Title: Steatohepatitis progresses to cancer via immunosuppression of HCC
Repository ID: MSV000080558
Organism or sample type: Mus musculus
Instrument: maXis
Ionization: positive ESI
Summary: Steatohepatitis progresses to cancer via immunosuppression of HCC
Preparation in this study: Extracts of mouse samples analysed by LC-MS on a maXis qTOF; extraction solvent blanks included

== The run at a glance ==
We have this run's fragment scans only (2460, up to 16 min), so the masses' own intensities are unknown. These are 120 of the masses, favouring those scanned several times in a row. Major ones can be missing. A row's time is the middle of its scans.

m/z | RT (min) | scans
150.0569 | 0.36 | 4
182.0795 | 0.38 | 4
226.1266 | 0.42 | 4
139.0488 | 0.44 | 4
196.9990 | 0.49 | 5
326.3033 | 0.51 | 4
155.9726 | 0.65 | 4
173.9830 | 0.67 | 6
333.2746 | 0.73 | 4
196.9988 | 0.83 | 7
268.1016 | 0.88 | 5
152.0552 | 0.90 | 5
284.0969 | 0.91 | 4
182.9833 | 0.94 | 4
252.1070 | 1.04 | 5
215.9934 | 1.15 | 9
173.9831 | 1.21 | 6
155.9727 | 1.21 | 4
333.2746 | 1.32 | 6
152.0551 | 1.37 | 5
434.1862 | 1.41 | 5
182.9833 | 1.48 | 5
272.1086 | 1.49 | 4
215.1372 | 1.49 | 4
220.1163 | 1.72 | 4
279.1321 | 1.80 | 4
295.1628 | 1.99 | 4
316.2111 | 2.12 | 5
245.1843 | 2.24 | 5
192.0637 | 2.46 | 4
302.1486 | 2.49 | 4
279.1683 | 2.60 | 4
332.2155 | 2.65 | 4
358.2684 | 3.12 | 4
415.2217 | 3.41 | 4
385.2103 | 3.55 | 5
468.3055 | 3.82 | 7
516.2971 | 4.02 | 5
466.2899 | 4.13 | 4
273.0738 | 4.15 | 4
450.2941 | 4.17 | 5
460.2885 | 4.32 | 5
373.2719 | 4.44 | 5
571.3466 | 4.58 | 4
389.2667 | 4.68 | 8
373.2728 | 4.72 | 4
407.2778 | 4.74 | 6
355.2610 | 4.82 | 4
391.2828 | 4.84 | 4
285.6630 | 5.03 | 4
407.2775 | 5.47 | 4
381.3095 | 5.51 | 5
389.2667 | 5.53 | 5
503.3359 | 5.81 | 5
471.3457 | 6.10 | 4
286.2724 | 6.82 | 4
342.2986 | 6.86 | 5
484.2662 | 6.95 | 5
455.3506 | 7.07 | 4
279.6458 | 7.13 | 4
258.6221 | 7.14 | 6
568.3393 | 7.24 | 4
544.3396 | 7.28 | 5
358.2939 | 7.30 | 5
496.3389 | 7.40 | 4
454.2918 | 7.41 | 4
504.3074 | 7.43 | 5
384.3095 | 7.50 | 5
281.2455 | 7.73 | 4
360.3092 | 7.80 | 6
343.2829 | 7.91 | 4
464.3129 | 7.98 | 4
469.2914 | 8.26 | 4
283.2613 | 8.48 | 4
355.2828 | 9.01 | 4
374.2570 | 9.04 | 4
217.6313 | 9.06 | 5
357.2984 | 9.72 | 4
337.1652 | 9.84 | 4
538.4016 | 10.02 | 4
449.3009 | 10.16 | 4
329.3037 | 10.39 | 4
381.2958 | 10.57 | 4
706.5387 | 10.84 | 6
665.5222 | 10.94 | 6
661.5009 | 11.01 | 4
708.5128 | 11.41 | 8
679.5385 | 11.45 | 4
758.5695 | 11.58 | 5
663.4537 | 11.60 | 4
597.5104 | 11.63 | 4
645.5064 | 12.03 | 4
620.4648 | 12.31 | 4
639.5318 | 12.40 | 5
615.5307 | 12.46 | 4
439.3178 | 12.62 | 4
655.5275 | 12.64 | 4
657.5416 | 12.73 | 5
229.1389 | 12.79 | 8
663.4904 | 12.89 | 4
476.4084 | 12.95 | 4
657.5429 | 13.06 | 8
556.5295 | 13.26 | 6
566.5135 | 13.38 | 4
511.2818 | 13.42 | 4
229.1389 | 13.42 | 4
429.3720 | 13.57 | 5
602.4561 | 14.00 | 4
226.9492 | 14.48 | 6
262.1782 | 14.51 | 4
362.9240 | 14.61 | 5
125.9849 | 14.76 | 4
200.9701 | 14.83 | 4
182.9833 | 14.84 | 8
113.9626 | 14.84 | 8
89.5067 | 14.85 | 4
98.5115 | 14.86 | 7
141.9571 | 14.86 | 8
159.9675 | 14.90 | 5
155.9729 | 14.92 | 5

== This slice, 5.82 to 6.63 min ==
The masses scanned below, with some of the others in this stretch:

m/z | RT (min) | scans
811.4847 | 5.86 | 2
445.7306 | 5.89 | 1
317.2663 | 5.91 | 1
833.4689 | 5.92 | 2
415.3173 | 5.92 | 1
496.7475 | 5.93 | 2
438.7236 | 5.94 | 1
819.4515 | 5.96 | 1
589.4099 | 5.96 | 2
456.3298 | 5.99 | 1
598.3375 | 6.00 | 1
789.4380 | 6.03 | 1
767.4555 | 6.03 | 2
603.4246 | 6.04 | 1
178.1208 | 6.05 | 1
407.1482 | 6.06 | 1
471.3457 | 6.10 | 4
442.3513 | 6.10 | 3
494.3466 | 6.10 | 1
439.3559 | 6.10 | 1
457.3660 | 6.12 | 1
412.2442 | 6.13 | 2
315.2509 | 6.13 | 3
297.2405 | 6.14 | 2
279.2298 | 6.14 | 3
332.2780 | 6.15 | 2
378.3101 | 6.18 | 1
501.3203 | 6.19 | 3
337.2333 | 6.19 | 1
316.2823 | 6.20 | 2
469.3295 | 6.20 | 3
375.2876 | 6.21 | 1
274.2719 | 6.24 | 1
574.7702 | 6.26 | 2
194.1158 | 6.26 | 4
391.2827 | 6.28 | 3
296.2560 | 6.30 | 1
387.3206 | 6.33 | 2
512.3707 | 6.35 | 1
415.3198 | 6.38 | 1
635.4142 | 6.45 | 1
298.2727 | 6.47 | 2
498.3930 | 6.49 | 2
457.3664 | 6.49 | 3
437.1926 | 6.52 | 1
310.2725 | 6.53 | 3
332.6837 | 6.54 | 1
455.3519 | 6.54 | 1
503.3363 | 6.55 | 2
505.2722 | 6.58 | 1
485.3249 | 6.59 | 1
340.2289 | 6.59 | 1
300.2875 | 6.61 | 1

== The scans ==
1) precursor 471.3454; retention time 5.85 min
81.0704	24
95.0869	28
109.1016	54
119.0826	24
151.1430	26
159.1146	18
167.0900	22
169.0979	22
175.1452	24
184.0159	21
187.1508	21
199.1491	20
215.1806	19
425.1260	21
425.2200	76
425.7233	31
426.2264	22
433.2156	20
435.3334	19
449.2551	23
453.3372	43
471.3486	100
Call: By mass alone: 109.1016 C8H13+, 81.0704 C6H9+.

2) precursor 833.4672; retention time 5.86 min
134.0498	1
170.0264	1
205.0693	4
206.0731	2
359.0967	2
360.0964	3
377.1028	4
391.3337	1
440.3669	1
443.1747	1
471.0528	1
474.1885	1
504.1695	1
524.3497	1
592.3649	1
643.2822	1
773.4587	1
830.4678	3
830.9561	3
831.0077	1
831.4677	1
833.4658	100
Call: Composition C43H70NaO14+; not identified further. Another ion of the same compound would help confirm this.

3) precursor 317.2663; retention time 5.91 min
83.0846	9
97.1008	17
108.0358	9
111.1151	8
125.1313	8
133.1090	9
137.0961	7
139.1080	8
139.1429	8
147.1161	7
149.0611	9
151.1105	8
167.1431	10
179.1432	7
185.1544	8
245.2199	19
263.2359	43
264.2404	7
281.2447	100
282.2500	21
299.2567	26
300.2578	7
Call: C18H37O4+; most likely C18H36O4 as [M+H]+. No structure assigned.
Chance of each structure for C18H36O4 [M+H]+:
- 9,10-Dihydroxystearic acid, CCCCCCCCC(O)C(O)CCCCCCCC(=O)O: 11%
- 10,13-dihydroxyoctadecanoic acid, CCCCCC(O)CCC(O)CCCCCCCCC(=O)O: 8%
- 8,11-dihydroxyoctadecanoic acid, CCCCCCCC(O)CCC(O)CCCCCCC(=O)O: 6%
- 10,12-dihydroxyoctadecanoic acid, CCCCCCC(O)CC(O)CCCCCCCCC(=O)O: 6%
- 9,12-dihydroxy stearic acid, CCCCCCC(O)CCC(O)CCCCCCCC(=O)O: 5%
- other: 64%
Annotated peaks:
- 83.0846 = C6H11+
- 97.1008 = C7H13+
- 111.1151 = C8H15+
- 125.1313 = C9H17+
- 137.0961 = C9H13O+
- 147.1161 = C11H15+
- 151.1105 = C10H15O+
- 167.1431 = C11H19O+
- 263.2359 = C18H31O+
- 281.2447 = C18H33O2+
- 299.2567 = C18H35O3+

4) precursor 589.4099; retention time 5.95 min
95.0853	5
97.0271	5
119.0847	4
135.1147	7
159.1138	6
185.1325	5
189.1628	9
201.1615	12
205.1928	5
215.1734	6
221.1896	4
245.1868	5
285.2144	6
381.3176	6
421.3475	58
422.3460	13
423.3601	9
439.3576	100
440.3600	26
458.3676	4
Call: C35H57O7+; most likely C35H56O7 as [M+H]+. No structure assigned.

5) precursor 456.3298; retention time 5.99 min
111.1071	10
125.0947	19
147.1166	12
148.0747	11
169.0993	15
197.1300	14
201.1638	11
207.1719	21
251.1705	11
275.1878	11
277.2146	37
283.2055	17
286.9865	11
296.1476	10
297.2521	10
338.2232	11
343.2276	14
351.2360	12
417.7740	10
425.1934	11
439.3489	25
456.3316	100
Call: Ion formula probably C25H46NO6+. A better scan would help confirm this.

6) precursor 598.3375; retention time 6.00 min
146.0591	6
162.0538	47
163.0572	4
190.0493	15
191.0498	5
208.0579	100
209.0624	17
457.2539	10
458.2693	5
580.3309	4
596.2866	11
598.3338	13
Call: Formula candidates: C31H52NO8S+, score 0.23.

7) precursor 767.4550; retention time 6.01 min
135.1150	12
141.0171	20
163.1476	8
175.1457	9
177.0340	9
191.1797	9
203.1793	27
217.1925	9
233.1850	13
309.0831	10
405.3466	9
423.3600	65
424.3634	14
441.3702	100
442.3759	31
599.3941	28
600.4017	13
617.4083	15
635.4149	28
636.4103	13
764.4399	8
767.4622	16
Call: [M+H]+ of C41H66O13; a weak lead is Soyasaponin IV, CC1(C)CC(O)C2(C)CCC3(C)C(=CCC4C5(C)CCC(OC6OC(C(=O)O)C(O)C(O)C6OC6OCC(O)C(O)C6O)C(C)(CO)C5CCC43C)C2C1 or something close to it.
Chance of each structure for C41H66O13 [M+H]+:
- Soyasaponin IV, CC1(C)CC(O)C2(C)CCC3(C)C(=CCC4C5(C)CCC(OC6OC(C(=O)O)C(O)C(O)C6OC6OCC(O)C(O)C6O)C(C)(CO)C5CCC43C)C2C1: 16%
- other: 84%
Annotated peaks:
- 135.1150 = C10H15+
- 141.0171 = C6H5O4+
- 163.1476 = C12H19+
- 175.1457 = C13H19+
- 203.1793 = C15H23+
- 217.1925 = C16H25+
- 405.3466 = C30H45+
- 423.3600 = C30H47O+
- 441.3702 = C30H49O2+
- 617.4083 = C29H61O13+
- 635.4149 = C36H59O9+

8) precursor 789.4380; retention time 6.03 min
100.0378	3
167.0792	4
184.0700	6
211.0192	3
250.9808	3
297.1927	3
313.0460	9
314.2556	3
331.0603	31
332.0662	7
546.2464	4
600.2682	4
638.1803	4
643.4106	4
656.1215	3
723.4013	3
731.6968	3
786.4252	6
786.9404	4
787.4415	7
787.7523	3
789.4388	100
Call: Appears at about the same time as scan 7, and together they fit one molecule, C41H66O13, as [M+H]+ there and [M+Na]+ here. So this ion is probably C41H66NaO13+.
Annotated peaks:
- 211.0192 = C7H8NaO6+
- 789.4388 = C41H66NaO13+ precursor

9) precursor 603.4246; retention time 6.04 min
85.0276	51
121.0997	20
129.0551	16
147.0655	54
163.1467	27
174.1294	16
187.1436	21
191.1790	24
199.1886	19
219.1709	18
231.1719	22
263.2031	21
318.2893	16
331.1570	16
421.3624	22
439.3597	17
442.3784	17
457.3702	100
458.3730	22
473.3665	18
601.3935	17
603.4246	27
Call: Ion formula probably C36H59O7+. A better scan would help confirm this.

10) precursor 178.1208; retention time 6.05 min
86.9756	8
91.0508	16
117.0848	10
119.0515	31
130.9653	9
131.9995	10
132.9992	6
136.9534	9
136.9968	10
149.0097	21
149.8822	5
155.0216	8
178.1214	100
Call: Composition C11H16NO+; not identified further. A better scan would help confirm this.

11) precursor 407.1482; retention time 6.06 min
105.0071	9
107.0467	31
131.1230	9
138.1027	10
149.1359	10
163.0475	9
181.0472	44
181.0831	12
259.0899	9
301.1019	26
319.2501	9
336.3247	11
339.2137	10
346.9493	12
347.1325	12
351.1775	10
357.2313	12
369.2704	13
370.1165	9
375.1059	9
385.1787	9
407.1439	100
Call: Ion formula probably C24H23O6+.

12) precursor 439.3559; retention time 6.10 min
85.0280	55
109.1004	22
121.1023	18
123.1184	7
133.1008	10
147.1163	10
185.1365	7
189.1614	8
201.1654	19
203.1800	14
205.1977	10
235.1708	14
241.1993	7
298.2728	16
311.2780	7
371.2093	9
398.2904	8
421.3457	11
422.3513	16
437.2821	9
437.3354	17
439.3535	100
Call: Composition C30H47O2+; not identified further.

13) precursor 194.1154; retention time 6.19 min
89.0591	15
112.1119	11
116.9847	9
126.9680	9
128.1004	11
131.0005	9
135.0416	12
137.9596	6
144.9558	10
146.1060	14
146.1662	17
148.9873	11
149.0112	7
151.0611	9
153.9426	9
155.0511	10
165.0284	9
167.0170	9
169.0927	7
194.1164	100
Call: Ion formula probably C11H16NO2+. A better scan would help confirm this.

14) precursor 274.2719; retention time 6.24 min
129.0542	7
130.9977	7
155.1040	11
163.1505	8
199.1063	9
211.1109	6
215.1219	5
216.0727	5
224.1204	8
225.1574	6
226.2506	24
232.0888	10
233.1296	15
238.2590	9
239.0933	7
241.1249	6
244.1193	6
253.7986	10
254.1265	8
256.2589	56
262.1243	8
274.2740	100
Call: Composition C16H36NO2+; not identified further. A better scan would help confirm this.

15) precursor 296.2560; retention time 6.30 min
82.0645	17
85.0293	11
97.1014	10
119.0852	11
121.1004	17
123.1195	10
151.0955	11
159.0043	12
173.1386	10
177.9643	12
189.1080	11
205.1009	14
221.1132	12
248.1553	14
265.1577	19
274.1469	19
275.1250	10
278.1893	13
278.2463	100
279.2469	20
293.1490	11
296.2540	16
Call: Ion formula probably C18H34NO2+.

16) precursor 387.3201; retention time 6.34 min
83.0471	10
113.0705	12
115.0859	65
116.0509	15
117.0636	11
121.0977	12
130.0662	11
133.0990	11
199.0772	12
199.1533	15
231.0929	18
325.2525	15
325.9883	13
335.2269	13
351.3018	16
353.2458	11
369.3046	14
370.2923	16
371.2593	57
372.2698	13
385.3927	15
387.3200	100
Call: Composition C21H43N2O4+; not identified further. A better scan would help confirm this.

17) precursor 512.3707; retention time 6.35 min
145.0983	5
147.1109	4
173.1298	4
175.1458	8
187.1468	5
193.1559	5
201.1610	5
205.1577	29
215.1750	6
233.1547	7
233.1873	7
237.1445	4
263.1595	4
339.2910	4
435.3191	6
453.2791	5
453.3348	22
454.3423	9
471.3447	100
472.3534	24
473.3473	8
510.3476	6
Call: Ion formula probably C32H50NO4+. Another ion of the same compound would help confirm this.
Annotated peaks:
- 173.1298 = C13H17+
- 175.1458 = C13H19+
- 187.1468 = C14H19+
- 193.1559 = C13H21O+
- 201.1610 = C15H21+
- 205.1577 = C14H21O+
- 233.1873 = C16H25O+
- 237.1445 = C14H21O3+
- 263.1595 = C16H23O3+
- 435.3191 = C30H43O2+
- 453.3348 = C30H45O3+
- 471.3447 = C30H47O4+

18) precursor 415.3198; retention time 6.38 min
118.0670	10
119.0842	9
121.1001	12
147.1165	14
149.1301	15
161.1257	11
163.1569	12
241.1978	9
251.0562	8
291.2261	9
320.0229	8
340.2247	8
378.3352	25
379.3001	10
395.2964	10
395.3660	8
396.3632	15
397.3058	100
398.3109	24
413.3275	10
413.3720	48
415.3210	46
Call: Composition C27H43O3+; not identified further.

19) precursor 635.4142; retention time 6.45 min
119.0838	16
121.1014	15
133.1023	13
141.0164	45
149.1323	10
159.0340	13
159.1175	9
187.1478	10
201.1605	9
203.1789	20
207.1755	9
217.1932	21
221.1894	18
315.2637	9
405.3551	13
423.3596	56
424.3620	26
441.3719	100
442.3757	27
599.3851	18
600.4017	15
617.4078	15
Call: C36H59O9+; most likely C36H58O9 as [M+H]+. No structure assigned.
Annotated peaks:
- 119.0838 = C9H11+
- 121.1014 = C9H13+
- 141.0164 = C6H5O4+
- 149.1323 = C11H17+
- 187.1478 = C14H19+
- 201.1605 = C15H21+
- 203.1789 = C15H23+
- 217.1932 = C16H25+
- 221.1894 = C15H25O+
- 315.2637 = C22H35O+
- 405.3551 = C23H49O5+
- 423.3596 = C30H47O+
- 441.3719 = C30H49O2+
- 599.3851 = C36H55O7+

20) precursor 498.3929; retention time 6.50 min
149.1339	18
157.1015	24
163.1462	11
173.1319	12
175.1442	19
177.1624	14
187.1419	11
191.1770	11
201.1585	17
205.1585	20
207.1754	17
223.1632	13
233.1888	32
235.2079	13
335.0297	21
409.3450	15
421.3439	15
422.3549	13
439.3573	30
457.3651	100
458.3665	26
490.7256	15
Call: Ion formula probably C32H52NO3+.
Annotated peaks:
- 163.1462 = C12H19+
- 173.1319 = C13H17+
- 177.1624 = C13H21+
- 191.1770 = C14H23+
- 205.1585 = C14H21O+
- 233.1888 = C16H25O+
- 409.3450 = C29H45O+
- 421.3439 = C30H45O+
- 439.3573 = C30H47O2+
- 457.3651 = C30H49O3+

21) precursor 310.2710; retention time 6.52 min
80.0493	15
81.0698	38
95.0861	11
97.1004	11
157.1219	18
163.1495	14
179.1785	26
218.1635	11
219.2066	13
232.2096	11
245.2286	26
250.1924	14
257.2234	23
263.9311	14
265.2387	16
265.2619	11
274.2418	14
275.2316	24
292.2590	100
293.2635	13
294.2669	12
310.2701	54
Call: Composition C19H36NO2+; not identified further. A better scan would help confirm this.
Annotated peaks:
- 80.0493 = C5H6N+
- 81.0698 = C6H9+
- 95.0861 = C7H11+
- 97.1004 = C7H13+
- 157.1219 = C9H17O2+
- 179.1785 = C13H23+
- 257.2234 = C19H29+
- 292.2590 = C19H34NO+
- 310.2701 = C19H36NO2+ precursor

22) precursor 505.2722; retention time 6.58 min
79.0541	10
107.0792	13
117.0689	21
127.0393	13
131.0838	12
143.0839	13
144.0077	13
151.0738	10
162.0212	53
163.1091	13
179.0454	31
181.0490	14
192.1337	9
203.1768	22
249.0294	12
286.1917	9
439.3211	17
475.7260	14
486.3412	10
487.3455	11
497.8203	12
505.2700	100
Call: By mass alone: 117.0689 C9H9+, 107.0792 C3H11N2O2+, 79.0541 C6H7+.

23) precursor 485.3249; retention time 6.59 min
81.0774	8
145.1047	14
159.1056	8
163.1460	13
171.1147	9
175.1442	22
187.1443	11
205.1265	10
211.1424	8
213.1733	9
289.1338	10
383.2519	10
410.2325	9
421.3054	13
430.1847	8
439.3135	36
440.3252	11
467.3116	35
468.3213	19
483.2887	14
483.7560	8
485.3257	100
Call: Composition C30H45O5+; not identified further.

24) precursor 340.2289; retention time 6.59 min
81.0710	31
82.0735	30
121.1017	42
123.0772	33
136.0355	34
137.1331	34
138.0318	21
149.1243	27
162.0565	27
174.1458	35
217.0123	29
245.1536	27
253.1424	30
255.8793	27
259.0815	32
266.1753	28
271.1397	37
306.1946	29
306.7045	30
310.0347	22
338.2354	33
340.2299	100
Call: Ion formula probably C19H34NO2S+. A better scan would help confirm this.

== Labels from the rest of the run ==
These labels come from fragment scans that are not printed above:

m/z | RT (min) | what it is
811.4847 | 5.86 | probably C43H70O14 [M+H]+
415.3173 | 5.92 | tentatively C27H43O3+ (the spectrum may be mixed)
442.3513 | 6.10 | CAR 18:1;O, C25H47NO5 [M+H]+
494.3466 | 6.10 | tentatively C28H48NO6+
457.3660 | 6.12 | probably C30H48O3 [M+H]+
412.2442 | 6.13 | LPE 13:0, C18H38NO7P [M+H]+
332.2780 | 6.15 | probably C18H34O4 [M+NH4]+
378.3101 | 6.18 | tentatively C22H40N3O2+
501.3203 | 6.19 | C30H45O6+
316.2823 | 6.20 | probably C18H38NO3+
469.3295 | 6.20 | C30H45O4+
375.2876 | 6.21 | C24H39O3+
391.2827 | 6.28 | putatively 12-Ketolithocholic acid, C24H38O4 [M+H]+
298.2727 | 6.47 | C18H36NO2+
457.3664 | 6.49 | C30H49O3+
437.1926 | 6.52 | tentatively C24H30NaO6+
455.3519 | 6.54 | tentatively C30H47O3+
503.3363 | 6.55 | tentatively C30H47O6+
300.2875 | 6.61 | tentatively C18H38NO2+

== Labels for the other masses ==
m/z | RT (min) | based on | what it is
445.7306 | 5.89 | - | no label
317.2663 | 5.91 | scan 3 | probably C18H36O4 [M+H]+
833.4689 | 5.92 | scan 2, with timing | probably [M+Na]+ of the molecule that gives 811.4847 (C43H70O14)
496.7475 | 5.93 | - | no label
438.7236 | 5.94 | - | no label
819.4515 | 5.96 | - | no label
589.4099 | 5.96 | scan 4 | probably C35H56O7 [M+H]+
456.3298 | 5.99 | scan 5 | tentatively C25H46NO6+
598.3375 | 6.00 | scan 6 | no label
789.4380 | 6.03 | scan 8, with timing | probably [M+Na]+ of the molecule that gives 767.4555 (tentatively Soyasaponin IV or an isomer)
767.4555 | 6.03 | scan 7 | tentatively Soyasaponin IV or an isomer, C41H66O13 [M+H]+
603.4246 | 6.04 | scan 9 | tentatively C36H59O7+
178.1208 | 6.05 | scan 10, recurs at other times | probably C11H16NO+ (perhaps background, or a peak's tail)
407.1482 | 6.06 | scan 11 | tentatively C24H23O6+
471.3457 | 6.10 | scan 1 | no label
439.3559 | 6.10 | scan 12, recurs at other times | probably C30H47O2+ (perhaps background, or a peak's tail)
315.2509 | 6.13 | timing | probably [M+H]+ of the molecule that gives 332.2780 (C18H34O4)
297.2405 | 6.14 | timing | probably [M+H-H2O]+ of the molecule that gives 332.2780 (C18H34O4)
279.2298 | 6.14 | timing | probably [M+H-2H2O]+ of the molecule that gives 332.2780 (C18H34O4)
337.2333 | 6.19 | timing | probably [M+Na]+ of the molecule that gives 332.2780 (C18H34O4)
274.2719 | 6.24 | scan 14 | probably C16H36NO2+
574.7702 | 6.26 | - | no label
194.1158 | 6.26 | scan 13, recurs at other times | tentatively C11H16NO2+ (perhaps background, or a peak's tail)
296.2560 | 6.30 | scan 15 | tentatively C18H34NO2+
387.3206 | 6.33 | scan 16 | probably C21H43N2O4+
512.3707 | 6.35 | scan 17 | tentatively C32H50NO4+
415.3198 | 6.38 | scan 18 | probably C27H43O3+
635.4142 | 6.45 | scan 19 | probably C36H58O9 [M+H]+
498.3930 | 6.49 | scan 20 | tentatively C32H52NO3+
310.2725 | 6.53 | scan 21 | probably C19H36NO2+
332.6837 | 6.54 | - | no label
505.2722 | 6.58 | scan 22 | no label
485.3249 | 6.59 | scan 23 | probably C30H45O5+
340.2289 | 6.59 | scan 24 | tentatively C19H34NO2S+

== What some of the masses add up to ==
- At 5.86 min, 2 masses probably come from one molecule, C43H70O14: 811.4847 [M+H]+ and 833.4689 [M+Na]+.
- At 6.03 min, 2 masses probably come from one molecule, tentatively Soyasaponin IV or an isomer (C41H66O13): 767.4555 [M+H]+ and 789.4380 [M+Na]+.
- At 6.15 min, 5 masses probably come from one molecule, C18H34O4: 332.2780 [M+NH4]+, 315.2509 [M+H]+, 337.2333 [M+Na]+, 297.2405 [M+H-H2O]+ and 279.2298 [M+H-2H2O]+.